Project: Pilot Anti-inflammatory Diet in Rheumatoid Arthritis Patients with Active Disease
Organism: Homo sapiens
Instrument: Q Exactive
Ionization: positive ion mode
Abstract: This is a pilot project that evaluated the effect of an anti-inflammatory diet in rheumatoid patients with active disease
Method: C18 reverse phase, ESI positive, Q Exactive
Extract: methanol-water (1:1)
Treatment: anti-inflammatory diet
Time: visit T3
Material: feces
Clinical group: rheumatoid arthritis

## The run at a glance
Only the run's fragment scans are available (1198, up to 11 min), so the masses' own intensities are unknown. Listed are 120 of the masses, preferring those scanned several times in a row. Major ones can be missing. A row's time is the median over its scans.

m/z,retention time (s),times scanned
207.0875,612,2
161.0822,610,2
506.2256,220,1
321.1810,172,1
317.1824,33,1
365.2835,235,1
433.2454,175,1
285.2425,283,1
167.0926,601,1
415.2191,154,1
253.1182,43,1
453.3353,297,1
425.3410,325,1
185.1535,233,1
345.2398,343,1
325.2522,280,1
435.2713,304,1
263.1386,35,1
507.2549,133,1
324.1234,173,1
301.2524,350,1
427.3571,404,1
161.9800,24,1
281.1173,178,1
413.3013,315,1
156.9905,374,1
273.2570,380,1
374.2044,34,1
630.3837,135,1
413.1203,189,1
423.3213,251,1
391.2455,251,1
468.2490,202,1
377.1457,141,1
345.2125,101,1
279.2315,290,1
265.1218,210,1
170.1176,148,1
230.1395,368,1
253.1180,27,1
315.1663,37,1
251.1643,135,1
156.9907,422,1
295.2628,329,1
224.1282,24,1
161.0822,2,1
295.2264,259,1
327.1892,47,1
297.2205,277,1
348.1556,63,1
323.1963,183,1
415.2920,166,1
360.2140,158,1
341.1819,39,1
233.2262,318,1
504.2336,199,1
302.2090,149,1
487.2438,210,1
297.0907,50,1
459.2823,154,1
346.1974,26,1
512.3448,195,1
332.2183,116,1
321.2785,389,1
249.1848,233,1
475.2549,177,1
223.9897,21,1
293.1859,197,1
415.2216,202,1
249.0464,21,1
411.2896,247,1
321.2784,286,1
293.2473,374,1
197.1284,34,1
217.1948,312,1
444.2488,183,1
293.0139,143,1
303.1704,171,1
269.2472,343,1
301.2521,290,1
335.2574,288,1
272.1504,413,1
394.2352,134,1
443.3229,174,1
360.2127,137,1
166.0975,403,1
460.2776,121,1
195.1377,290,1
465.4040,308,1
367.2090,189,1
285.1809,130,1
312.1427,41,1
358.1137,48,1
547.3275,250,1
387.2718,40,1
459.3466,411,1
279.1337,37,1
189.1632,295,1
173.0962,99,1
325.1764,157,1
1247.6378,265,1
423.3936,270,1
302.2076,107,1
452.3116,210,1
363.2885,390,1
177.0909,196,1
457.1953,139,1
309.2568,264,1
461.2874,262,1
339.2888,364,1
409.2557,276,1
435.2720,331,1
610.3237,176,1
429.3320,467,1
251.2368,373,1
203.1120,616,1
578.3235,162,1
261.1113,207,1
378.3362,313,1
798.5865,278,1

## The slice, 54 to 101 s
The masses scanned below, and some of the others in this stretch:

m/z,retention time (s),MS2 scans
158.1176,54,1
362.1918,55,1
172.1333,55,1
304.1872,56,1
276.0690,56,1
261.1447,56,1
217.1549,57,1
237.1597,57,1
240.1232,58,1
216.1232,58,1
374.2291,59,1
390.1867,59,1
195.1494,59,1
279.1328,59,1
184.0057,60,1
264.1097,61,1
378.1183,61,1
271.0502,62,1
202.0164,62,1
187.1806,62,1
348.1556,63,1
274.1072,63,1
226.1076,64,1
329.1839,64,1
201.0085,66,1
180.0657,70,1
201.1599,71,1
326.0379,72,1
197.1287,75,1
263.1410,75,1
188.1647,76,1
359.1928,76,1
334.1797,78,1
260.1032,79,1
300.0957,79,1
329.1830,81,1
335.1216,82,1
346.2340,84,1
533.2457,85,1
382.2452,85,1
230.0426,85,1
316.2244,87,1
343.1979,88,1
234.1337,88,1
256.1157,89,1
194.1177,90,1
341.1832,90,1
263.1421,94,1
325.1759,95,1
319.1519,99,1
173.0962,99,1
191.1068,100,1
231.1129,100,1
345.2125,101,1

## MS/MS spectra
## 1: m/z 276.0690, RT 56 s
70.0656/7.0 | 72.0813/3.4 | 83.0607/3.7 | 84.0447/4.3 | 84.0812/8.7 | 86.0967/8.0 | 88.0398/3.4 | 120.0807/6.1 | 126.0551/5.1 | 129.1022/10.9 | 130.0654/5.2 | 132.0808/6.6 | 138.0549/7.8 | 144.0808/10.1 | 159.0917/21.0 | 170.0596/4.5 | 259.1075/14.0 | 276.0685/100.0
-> Low-mass fragments fit 144.0808 C10H10N+, 132.0808 C9H10N+, 130.0654 C9H8N+, 120.0807 C8H10N+, 88.0398 C3H6NO2+, 84.0447 C4H6NO+, 83.0607 C4H7N2+, 72.0813 C4H10N+, 70.0656 C4H8N+. Possible markers: 130.0654 (indole methylene), 120.0807 (phenylalanine immonium), 84.0447 (glutamate or glutamine fragment).

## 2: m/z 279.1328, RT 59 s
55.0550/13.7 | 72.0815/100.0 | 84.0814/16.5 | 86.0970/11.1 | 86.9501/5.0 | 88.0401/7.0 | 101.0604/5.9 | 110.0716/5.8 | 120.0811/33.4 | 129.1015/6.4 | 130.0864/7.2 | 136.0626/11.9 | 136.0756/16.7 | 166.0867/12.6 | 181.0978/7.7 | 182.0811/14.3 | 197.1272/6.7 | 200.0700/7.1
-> Low-mass fragments fit 130.0864 C6H12NO2+, 120.0811 C8H10N+, 101.0604 C5H9O2+, 88.0401 C3H6NO2+, 86.0970 C5H12N+, 84.0814 C5H10N+, 72.0815 C4H10N+, 55.0550 C4H7+. Possible markers: 120.0811 (phenylalanine immonium), 84.0814 (lysine or pipecolate immonium). Candidate ion formulas, none certain: C14H19N2O4+, score 0.43.

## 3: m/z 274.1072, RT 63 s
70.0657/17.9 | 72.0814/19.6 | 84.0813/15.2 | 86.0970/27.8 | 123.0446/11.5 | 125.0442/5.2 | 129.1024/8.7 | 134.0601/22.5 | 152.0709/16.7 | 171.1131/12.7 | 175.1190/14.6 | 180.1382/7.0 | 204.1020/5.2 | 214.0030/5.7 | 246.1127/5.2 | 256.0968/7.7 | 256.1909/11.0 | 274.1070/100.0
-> Best ion formula, uncertain: C15H16NO4+. (p = 0.70).
Structure candidates for C15H15NO4 [M+H]+, most likely first: Zelandopam, Oc1ccc(C2CNCc3c2ccc(O)c3O)cc1O, p=0.13; something else, p=0.87
Peak formulas, by exact mass: 274.1070 = C15H16NO4+ precursor; 256.0968 = C15H14NO3+ (loss of H2O); 246.1127 = C14H16NO3+ (loss of CO); 204.1020 = C12H14NO2+ (loss of C3H2O2); 152.0709 = C8H10NO2+; 134.0601 = C8H8NO+; 123.0446 = C7H7O2+; 84.0813 = C5H10N+; 72.0814 = C4H10N+; 70.0657 = C4H8N+

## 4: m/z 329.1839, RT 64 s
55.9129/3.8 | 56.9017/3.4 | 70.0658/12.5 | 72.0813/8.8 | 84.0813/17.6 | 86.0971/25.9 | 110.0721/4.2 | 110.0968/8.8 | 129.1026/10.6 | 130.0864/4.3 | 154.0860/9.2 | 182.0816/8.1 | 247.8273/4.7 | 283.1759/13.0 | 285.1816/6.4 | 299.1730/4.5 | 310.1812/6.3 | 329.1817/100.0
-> Neutral losses: CH2O to 299.1730. Low-mass fragments fit 129.1026 C6H13N2O+, 110.0968 C7H12N+, 86.0971 C5H12N+, 84.0813 C5H10N+, 72.0813 C4H10N+, 70.0658 C4H8N+. Possible markers: 86.0971 (leucine or isoleucine immonium), 84.0813 (lysine or pipecolate immonium), 70.0658 (proline immonium).

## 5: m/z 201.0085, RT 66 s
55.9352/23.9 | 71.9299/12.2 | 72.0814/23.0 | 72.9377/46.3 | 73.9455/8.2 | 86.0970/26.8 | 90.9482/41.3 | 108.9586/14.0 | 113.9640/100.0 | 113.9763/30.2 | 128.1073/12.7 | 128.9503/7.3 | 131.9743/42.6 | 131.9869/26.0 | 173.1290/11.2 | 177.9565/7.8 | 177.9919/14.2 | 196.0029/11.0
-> Reads as inorganic or metal-containing ion. (p = 0.80)

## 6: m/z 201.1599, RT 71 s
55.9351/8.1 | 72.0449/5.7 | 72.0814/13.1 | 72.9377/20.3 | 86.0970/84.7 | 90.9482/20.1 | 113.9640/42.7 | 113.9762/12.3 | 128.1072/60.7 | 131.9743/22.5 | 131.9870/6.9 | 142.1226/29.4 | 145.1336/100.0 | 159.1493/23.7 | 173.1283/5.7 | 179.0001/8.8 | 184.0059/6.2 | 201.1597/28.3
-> [M+H]+ of C10H20N2O2; a weak lead is CCC(=O)NCCCCCNC(C)=O or something close to it. The candidate was generated in silico. (p = 0.61). Likely class: Carboxylic acids and derivatives.
Peak formulas, by exact mass: 201.1597 = C10H21N2O2+ precursor; 173.1283 = C8H17N2O2+ (loss of C2H4); 159.1493 = C8H19N2O+ (loss of C2H2O); 145.1336 = C7H17N2O+ (loss of C3H4O); 142.1226 = C8H16NO+ (loss of C2H5NO); 128.1072 = C7H14NO+ (loss of C3H7NO); 86.0970 = C5H12N+; 72.0814 = C4H10N+; 72.0449 = C3H6NO+

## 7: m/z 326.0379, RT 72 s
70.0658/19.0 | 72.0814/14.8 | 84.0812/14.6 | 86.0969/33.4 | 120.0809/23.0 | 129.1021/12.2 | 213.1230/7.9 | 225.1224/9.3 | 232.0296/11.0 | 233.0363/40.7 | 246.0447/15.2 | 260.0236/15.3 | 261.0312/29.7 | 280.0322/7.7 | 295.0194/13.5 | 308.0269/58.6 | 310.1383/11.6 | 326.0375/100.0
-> Likely Urothion, CSc1c(C(O)CO)sc2nc3nc(N)[nH]c(=O)c3nc12 (C11H11N5O3S2, [M+H]+). (p = 0.74).
Structure candidates for C11H11N5O3S2 [M+H]+, most likely first: Urothion, CSc1c(C(O)CO)sc2nc3nc(N)[nH]c(=O)c3nc12, p=0.74; something else, p=0.26
Peak formulas, by exact mass: 326.0375 = C11H12N5O3S2+ precursor; 308.0269 = C11H10N5O2S2+ (loss of H2O); 295.0194 = C10H9N5O2S2+•; 280.0322 = C10H10N5OS2+ (loss of CH2O2); 261.0312 = C10H7N5O2S+•; 260.0236 = C10H6N5O2S+; 246.0447 = C10H8N5OS+ (loss of CH4O2S); 233.0363 = C9H7N5OS+•; 232.0296 = C9H6N5OS+ (loss of C2H6O2S); 120.0809 = C8H10N+; 70.0658 = C4H8N+

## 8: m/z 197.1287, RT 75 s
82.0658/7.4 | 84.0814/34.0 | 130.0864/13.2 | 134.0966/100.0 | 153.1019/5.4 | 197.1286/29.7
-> Likely alpha-Amino-1H-pyrrole-1-hexanoic acid, NC(CCCCn1cccc1)C(=O)O (C10H16N2O2, [M+H]+). (p = 0.70).
Structure candidates for C10H16N2O2 [M+H]+, most likely first: alpha-Amino-1H-pyrrole-1-hexanoic acid, NC(CCCCn1cccc1)C(=O)O, p=0.70; something else, p=0.30
Peak formulas, by exact mass: 197.1286 = C10H17N2O2+ precursor; 153.1019 = C8H13N2O+ (loss of C2H4O); 134.0966 = C9H12N+ (loss of CH5NO2); 130.0864 = C6H12NO2+ from *CCCCC(N)C(=O)O; 84.0814 = C5H10N+; 82.0658 = C5H8N+ from *Cn1cccc1

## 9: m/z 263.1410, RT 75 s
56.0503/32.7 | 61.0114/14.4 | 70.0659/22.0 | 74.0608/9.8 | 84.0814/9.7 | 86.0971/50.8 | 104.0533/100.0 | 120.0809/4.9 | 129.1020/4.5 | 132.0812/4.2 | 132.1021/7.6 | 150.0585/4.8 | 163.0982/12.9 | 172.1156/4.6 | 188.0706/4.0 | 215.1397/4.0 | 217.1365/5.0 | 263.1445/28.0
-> Ion C11H23N2O3S+, likely [M+H]+ of C11H22N2O3S; structure open. A better scan would help confirm this. (p = 0.77).
Peak formulas, by exact mass: 263.1445 = C11H23N2O3S+ precursor; 217.1365 = C10H21N2OS+ (loss of CH2O2); 215.1397 = C10H19N2O3+ (loss of CH4S); 172.1156 = C9H18NS+ (loss of C2H5NO3); 150.0585 = C5H12NO2S+; 132.1021 = C6H14NO2+; 132.0812 = C9H10N+; 129.1020 = C6H13N2O+; 120.0809 = C8H10N+; 104.0533 = C4H10NS+; 86.0971 = C5H12N+; 84.0814 = C5H10N+; 74.0608 = C3H8NO+; 70.0659 = C4H8N+; 61.0114 = C2H5S+; 56.0503 = C3H6N+

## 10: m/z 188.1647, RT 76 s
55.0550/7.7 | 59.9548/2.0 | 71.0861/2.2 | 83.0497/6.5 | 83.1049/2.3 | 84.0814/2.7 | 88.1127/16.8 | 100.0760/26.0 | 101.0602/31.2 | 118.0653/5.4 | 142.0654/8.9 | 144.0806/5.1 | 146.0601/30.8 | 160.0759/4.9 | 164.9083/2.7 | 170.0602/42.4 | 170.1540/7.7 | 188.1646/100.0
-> Ion C10H22NO2+, likely [M+H]+ of C10H21NO2; structure open.

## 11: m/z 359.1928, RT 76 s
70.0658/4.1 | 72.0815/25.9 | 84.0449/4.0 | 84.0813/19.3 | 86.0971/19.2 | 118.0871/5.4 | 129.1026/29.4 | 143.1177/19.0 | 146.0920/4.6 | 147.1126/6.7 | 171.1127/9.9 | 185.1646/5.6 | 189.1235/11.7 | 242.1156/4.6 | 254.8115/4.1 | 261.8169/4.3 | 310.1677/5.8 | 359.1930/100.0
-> Best ion formula, uncertain: C15H27N4O6+. A better scan would help confirm this. (p = 0.65).
Peak formulas, by exact mass: 359.1930 = C15H27N4O6+ precursor; 189.1235 = C8H17N2O3+; 185.1646 = C10H21N2O+; 171.1127 = C8H15N2O2+; 147.1126 = C6H15N2O2+; 146.0920 = C5H12N3O2+; 143.1177 = C7H15N2O+; 129.1026 = C6H13N2O+; 118.0871 = C5H12NO2+; 86.0971 = C5H12N+; 84.0813 = C5H10N+; 84.0449 = C4H6NO+; 72.0815 = C4H10N+; 70.0658 = C4H8N+

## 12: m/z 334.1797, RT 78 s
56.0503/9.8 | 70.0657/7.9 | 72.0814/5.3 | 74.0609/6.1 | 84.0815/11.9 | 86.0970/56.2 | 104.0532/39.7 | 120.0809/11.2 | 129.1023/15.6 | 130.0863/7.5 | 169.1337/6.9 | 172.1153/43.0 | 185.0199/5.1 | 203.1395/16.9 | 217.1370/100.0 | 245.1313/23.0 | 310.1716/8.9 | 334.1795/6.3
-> [M+H]+ of C14H27N3O4S; a weak lead is Met-Leu-Ala, CSCCC(N)C(=O)NC(CC(C)C)C(=O)NC(C)C(=O)O or something close to it. (p = 0.51).
Structure candidates for C14H27N3O4S [M+H]+, most likely first: Met-Leu-Ala, CSCCC(N)C(=O)NC(CC(C)C)C(=O)NC(C)C(=O)O, p=0.14; Met-Ile-Ala, CCC(C)C(NC(=O)C(N)CCSC)C(=O)NC(C)C(=O)O, p=0.09; something else, p=0.77
Peak formulas, by exact mass: 334.1795 = C14H28N3O4S+ precursor; 245.1313 = C11H21N2O2S+ (loss of C3H7NO2); 217.1370 = C10H21N2OS+; 203.1395 = C9H19N2O3+; 172.1153 = C9H18NS+; 169.1337 = C9H17N2O+; 130.0863 = C6H12NO2+; 129.1023 = C6H13N2O+; 120.0809 = C8H10N+; 104.0532 = C4H10NS+; 86.0970 = C5H12N+; 84.0815 = C5H10N+; 74.0609 = C3H8NO+; 72.0814 = C4H10N+; 70.0657 = C4H8N+; 56.0503 = C3H6N+

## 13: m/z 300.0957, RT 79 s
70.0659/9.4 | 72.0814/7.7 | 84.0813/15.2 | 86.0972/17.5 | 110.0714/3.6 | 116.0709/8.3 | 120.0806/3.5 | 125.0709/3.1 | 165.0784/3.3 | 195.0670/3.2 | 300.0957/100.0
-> Low-mass fragments fit 120.0806 C8H10N+, 116.0709 C5H10NO2+, 110.0714 C5H8N3+, 86.0972 C5H12N+, 84.0813 C5H10N+, 72.0814 C4H10N+, 70.0659 C4H8N+. Possible markers: 120.0806 (phenylalanine immonium), 110.0714 (histidine immonium), 86.0972 (leucine or isoleucine immonium).

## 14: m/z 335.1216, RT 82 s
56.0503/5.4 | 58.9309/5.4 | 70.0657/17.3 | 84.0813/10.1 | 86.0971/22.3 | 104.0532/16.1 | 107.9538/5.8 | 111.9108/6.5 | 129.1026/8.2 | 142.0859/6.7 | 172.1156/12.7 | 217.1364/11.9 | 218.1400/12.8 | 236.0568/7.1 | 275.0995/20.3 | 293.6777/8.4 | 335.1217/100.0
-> Low-mass fragments fit 129.1026 C6H13N2O+, 86.0971 C5H12N+, 84.0813 C5H10N+, 70.0657 C4H8N+, 56.0503 C3H6N+. Possible markers: 86.0971 (leucine or isoleucine immonium), 84.0813 (lysine or pipecolate immonium), 70.0657 (proline immonium).

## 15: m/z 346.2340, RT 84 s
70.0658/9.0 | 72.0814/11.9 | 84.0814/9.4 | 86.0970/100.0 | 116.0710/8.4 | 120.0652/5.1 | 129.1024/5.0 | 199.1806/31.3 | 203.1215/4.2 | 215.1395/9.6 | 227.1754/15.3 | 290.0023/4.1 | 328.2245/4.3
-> [M+H]+ of C16H31N3O5; a weak lead is Leu-Leu-Thr, CC(C)CC(N)C(=O)NC(CC(C)C)C(=O)NC(C(=O)O)C(C)O or something close to it. (p = 0.50).
Peak formulas, by exact mass: 328.2245 = C16H30N3O4+ (loss of H2O); 227.1754 = C12H23N2O2+; 215.1395 = C10H19N2O3+; 199.1806 = C11H23N2O+; 129.1024 = C6H13N2O+; 120.0652 = C4H10NO3+; 116.0710 = C5H10NO2+; 86.0970 = C5H12N+; 84.0814 = C5H10N+; 72.0814 = C4H10N+; 70.0658 = C4H8N+

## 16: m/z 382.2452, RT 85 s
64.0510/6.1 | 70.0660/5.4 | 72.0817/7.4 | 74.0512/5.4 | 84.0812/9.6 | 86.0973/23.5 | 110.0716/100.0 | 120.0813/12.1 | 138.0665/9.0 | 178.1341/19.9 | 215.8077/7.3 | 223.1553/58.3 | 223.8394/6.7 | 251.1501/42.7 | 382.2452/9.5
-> Ion C18H32N5O4+, likely [M+H]+ of C18H31N5O4; structure open. (p = 0.98).
Structure candidates for C18H31N5O4 [M+H]+, most likely first: CC(C)CC(NC(=O)C(CC(C)C)NC(=O)C(N)Cc1cnc[nH]1)C(=O)O, p=0.16; CCC(C)C(NC(=O)C(CC(C)C)NC(=O)C(N)Cc1cnc[nH]1)C(=O)O, p=0.08; CCC(C)C(NC(=O)C(NC(=O)C(N)Cc1cnc[nH]1)C(C)CC)C(=O)O, p=0.08; CCC(C)C(NC(=O)C(N)Cc1cnc[nH]1)C(=O)NC(CC(C)C)C(=O)O, p=0.06; something else, p=0.62
Peak formulas, by exact mass: 382.2452 = C18H32N5O4+ precursor; 251.1501 = C12H19N4O2+; 223.1553 = C11H19N4O+; 178.1341 = C10H16N3+; 138.0665 = C6H8N3O+; 120.0813 = C8H10N+; 110.0716 = C5H8N3+; 86.0973 = C5H12N+; 84.0812 = C5H10N+; 72.0817 = C4H10N+; 70.0660 = C4H8N+

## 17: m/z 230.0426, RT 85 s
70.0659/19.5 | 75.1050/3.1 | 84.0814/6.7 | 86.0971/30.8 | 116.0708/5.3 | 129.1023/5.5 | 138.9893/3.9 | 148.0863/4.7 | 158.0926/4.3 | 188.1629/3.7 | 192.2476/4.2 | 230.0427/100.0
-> Ion formula C10H9NNaO4+; adduct and structure open. This ion alone may not settle the call.

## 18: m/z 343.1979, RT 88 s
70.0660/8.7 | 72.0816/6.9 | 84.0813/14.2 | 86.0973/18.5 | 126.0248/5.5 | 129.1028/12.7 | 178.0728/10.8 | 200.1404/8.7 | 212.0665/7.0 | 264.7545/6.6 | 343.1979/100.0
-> Best ion formula, uncertain: C15H27N4O5+. The call may need more than this one scan. (p = 0.79).
Peak formulas, by exact mass: 343.1979 = C15H27N4O5+ precursor; 212.0665 = C8H10N3O4+; 200.1404 = C9H18N3O2+; 129.1028 = C6H13N2O+; 86.0973 = C5H12N+; 84.0813 = C5H10N+; 72.0816 = C4H10N+; 70.0660 = C4H8N+

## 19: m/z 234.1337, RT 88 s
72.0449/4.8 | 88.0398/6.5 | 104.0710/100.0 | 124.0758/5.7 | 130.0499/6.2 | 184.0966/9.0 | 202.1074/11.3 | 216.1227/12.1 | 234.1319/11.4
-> [M+H]+ of C10H19NO5; best candidate, uncertain: Methyl pantothenate, COC(=O)CCNC(=O)C(O)C(C)(C)CO. (p = 0.64). Likely class: Carboxylic acids and derivatives.
Structure candidates for C10H19NO5 [M+H]+, most likely first: Methyl pantothenate, COC(=O)CCNC(=O)C(O)C(C)(C)CO, p=0.64; something else, p=0.36
Peak formulas, by exact mass: 234.1319 = C10H20NO5+ precursor; 216.1227 = C10H18NO4+ (loss of H2O); 202.1074 = C9H16NO4+ (loss of CH4O); 184.0966 = C9H14NO3+; 130.0499 = C5H8NO3+; 124.0758 = C7H10NO+; 104.0710 = C4H10NO2+; 88.0398 = C3H6NO2+; 72.0449 = C3H6NO+

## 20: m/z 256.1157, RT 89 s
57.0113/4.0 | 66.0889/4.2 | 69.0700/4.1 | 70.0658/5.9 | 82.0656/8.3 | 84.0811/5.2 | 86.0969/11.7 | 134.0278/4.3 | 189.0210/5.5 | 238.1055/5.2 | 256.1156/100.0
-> Elutes with scan 19, and together they fit one molecule, C10H19NO5, as [M+H]+ there and [M+Na]+ here. [M+Na]+ of C10H19NO5; best candidate, uncertain: Methyl pantothenate, COC(=O)CCNC(=O)C(O)C(C)(C)CO. This ion alone may not settle the call. (p = 0.59).
Peak formulas, by exact mass: 256.1156 = C10H19NNaO5+ precursor; 238.1055 = C10H17NNaO4+ (loss of H2O); 86.0969 = C5H12N+; 84.0811 = C5H10N+; 82.0656 = C5H8N+; 70.0658 = C4H8N+; 69.0700 = C5H9+

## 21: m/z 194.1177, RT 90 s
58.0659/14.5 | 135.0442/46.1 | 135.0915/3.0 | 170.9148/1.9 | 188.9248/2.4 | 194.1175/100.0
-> [M]+ of C11H16NO2; best candidate, uncertain: (4-carboxyphenyl)methyl-trimethylazanium, C[N+](C)(C)Cc1ccc(C(=O)O)cc1. (p = 0.57).
Structure candidates for C11H16NO2 [M]+, most likely first: (4-carboxyphenyl)methyl-trimethylazanium, C[N+](C)(C)Cc1ccc(C(=O)O)cc1, p=0.57; (3-carboxyphenyl)methyl-trimethylazanium, C[N+](C)(C)Cc1cccc(C(=O)O)c1, p=0.06; something else, p=0.37
Peak formulas, by exact mass: 194.1175 = C11H16NO2+ precursor; 135.0442 = C8H7O2+ (loss of C3H9N); 58.0659 = C3H8N+

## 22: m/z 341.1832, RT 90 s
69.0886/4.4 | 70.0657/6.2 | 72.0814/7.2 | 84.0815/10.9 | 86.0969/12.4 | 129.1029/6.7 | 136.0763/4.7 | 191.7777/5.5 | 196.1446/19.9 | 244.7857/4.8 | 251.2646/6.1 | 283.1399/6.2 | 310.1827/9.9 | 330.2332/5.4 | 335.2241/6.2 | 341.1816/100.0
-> Low-mass fragments fit 136.0763 C8H10NO+, 129.1029 C6H13N2O+, 86.0969 C5H12N+, 84.0815 C5H10N+, 72.0814 C4H10N+, 70.0657 C4H8N+. Possible markers: 136.0763 (tyrosine immonium), 86.0969 (leucine or isoleucine immonium), 84.0815 (lysine or pipecolate immonium).

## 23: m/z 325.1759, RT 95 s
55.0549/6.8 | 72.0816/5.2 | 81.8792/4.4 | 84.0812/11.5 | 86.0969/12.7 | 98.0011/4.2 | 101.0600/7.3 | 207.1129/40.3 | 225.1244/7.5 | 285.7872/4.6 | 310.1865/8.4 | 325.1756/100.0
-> Best ion formula, uncertain: C16H25N2O5+. The call may need more than this one scan. (p = 0.75).
Peak formulas, by exact mass: 325.1756 = C16H25N2O5+ precursor; 225.1244 = C11H17N2O3+; 207.1129 = C11H15N2O2+; 101.0600 = C5H9O2+; 86.0969 = C5H12N+; 84.0812 = C5H10N+; 72.0816 = C4H10N+; 55.0549 = C4H7+

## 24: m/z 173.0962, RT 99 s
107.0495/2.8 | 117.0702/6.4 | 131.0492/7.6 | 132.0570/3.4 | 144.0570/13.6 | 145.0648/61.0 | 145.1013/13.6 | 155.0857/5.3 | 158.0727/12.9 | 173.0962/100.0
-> Ion formula C12H13O+; adduct and structure open. (p = 1.00).
Peak formulas, by exact mass: 173.0962 = C12H13O+ precursor; 158.0727 = C11H10O+•; 155.0857 = C12H11+ (loss of H2O); 145.1013 = C11H13+ (loss of CO); 145.0648 = C10H9O+ (loss of C2H4); 144.0570 = C10H8O+•; 131.0492 = C9H7O+ (loss of C3H6); 117.0702 = C9H9+ (loss of C3H4O); 107.0495 = C7H7O+ (loss of C5H6)

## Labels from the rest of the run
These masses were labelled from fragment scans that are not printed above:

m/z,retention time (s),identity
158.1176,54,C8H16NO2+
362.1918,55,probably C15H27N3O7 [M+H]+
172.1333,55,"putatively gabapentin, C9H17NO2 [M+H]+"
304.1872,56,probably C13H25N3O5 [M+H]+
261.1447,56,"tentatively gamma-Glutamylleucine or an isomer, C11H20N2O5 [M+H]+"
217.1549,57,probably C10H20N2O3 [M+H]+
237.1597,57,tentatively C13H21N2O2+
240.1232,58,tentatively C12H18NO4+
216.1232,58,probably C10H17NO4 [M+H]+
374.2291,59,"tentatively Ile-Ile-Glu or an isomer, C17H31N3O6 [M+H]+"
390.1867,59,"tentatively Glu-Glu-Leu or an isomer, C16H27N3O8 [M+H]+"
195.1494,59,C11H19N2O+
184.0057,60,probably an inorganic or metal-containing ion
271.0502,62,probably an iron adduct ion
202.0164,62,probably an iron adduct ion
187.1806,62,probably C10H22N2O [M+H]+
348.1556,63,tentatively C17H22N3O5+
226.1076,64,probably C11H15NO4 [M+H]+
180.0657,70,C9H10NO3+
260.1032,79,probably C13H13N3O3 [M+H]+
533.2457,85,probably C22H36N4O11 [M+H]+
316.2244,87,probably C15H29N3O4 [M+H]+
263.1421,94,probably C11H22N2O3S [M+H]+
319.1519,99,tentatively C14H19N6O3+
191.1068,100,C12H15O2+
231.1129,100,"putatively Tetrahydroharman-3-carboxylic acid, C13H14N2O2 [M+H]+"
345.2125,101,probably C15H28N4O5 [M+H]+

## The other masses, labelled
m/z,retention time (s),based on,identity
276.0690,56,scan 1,unlabelled
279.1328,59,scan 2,unlabelled
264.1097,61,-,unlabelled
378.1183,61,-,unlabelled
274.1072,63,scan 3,tentatively C15H16NO4+
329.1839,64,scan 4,unlabelled
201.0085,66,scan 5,probably an inorganic or metal-containing ion
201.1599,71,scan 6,"tentatively CCC(=O)NCCCCCNC(C)=O or an isomer, C10H20N2O2 [M+H]+"
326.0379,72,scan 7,"likely Urothion, C11H11N5O3S2 [M+H]+"
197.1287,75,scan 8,"likely alpha-Amino-1H-pyrrole-1-hexanoic acid, C10H16N2O2 [M+H]+"
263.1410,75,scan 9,probably C11H22N2O3S [M+H]+
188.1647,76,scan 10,probably C10H21NO2 [M+H]+
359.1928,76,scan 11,tentatively C15H27N4O6+
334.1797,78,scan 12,"tentatively Met-Leu-Ala or an isomer, C14H27N3O4S [M+H]+"
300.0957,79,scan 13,unlabelled
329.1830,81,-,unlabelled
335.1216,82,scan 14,unlabelled
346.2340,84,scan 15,"tentatively Leu-Leu-Thr or an isomer, C16H31N3O5 [M+H]+"
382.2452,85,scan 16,probably C18H31N5O4 [M+H]+
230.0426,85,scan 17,probably C10H9NNaO4+
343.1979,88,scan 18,tentatively C15H27N4O5+
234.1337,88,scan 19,"tentatively Methyl pantothenate, C10H19NO5 [M+H]+"
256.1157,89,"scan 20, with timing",probably [M+Na]+ of the molecule that gives 234.1337 (tentatively Methyl pantothenate)
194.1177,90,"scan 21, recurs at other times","tentatively (4-carboxyphenyl)methyl-trimethylazanium, C11H16NO2 [M]+, usually a lab contaminant (perhaps background, or a peak's tail)"
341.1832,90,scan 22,unlabelled
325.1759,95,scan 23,tentatively C16H25N2O5+
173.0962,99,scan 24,C12H13O+

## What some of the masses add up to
- At 88 s, 2 masses probably come from one molecule, tentatively Methyl pantothenate (C10H19NO5): 234.1337 [M+H]+ and 256.1157 [M+Na]+.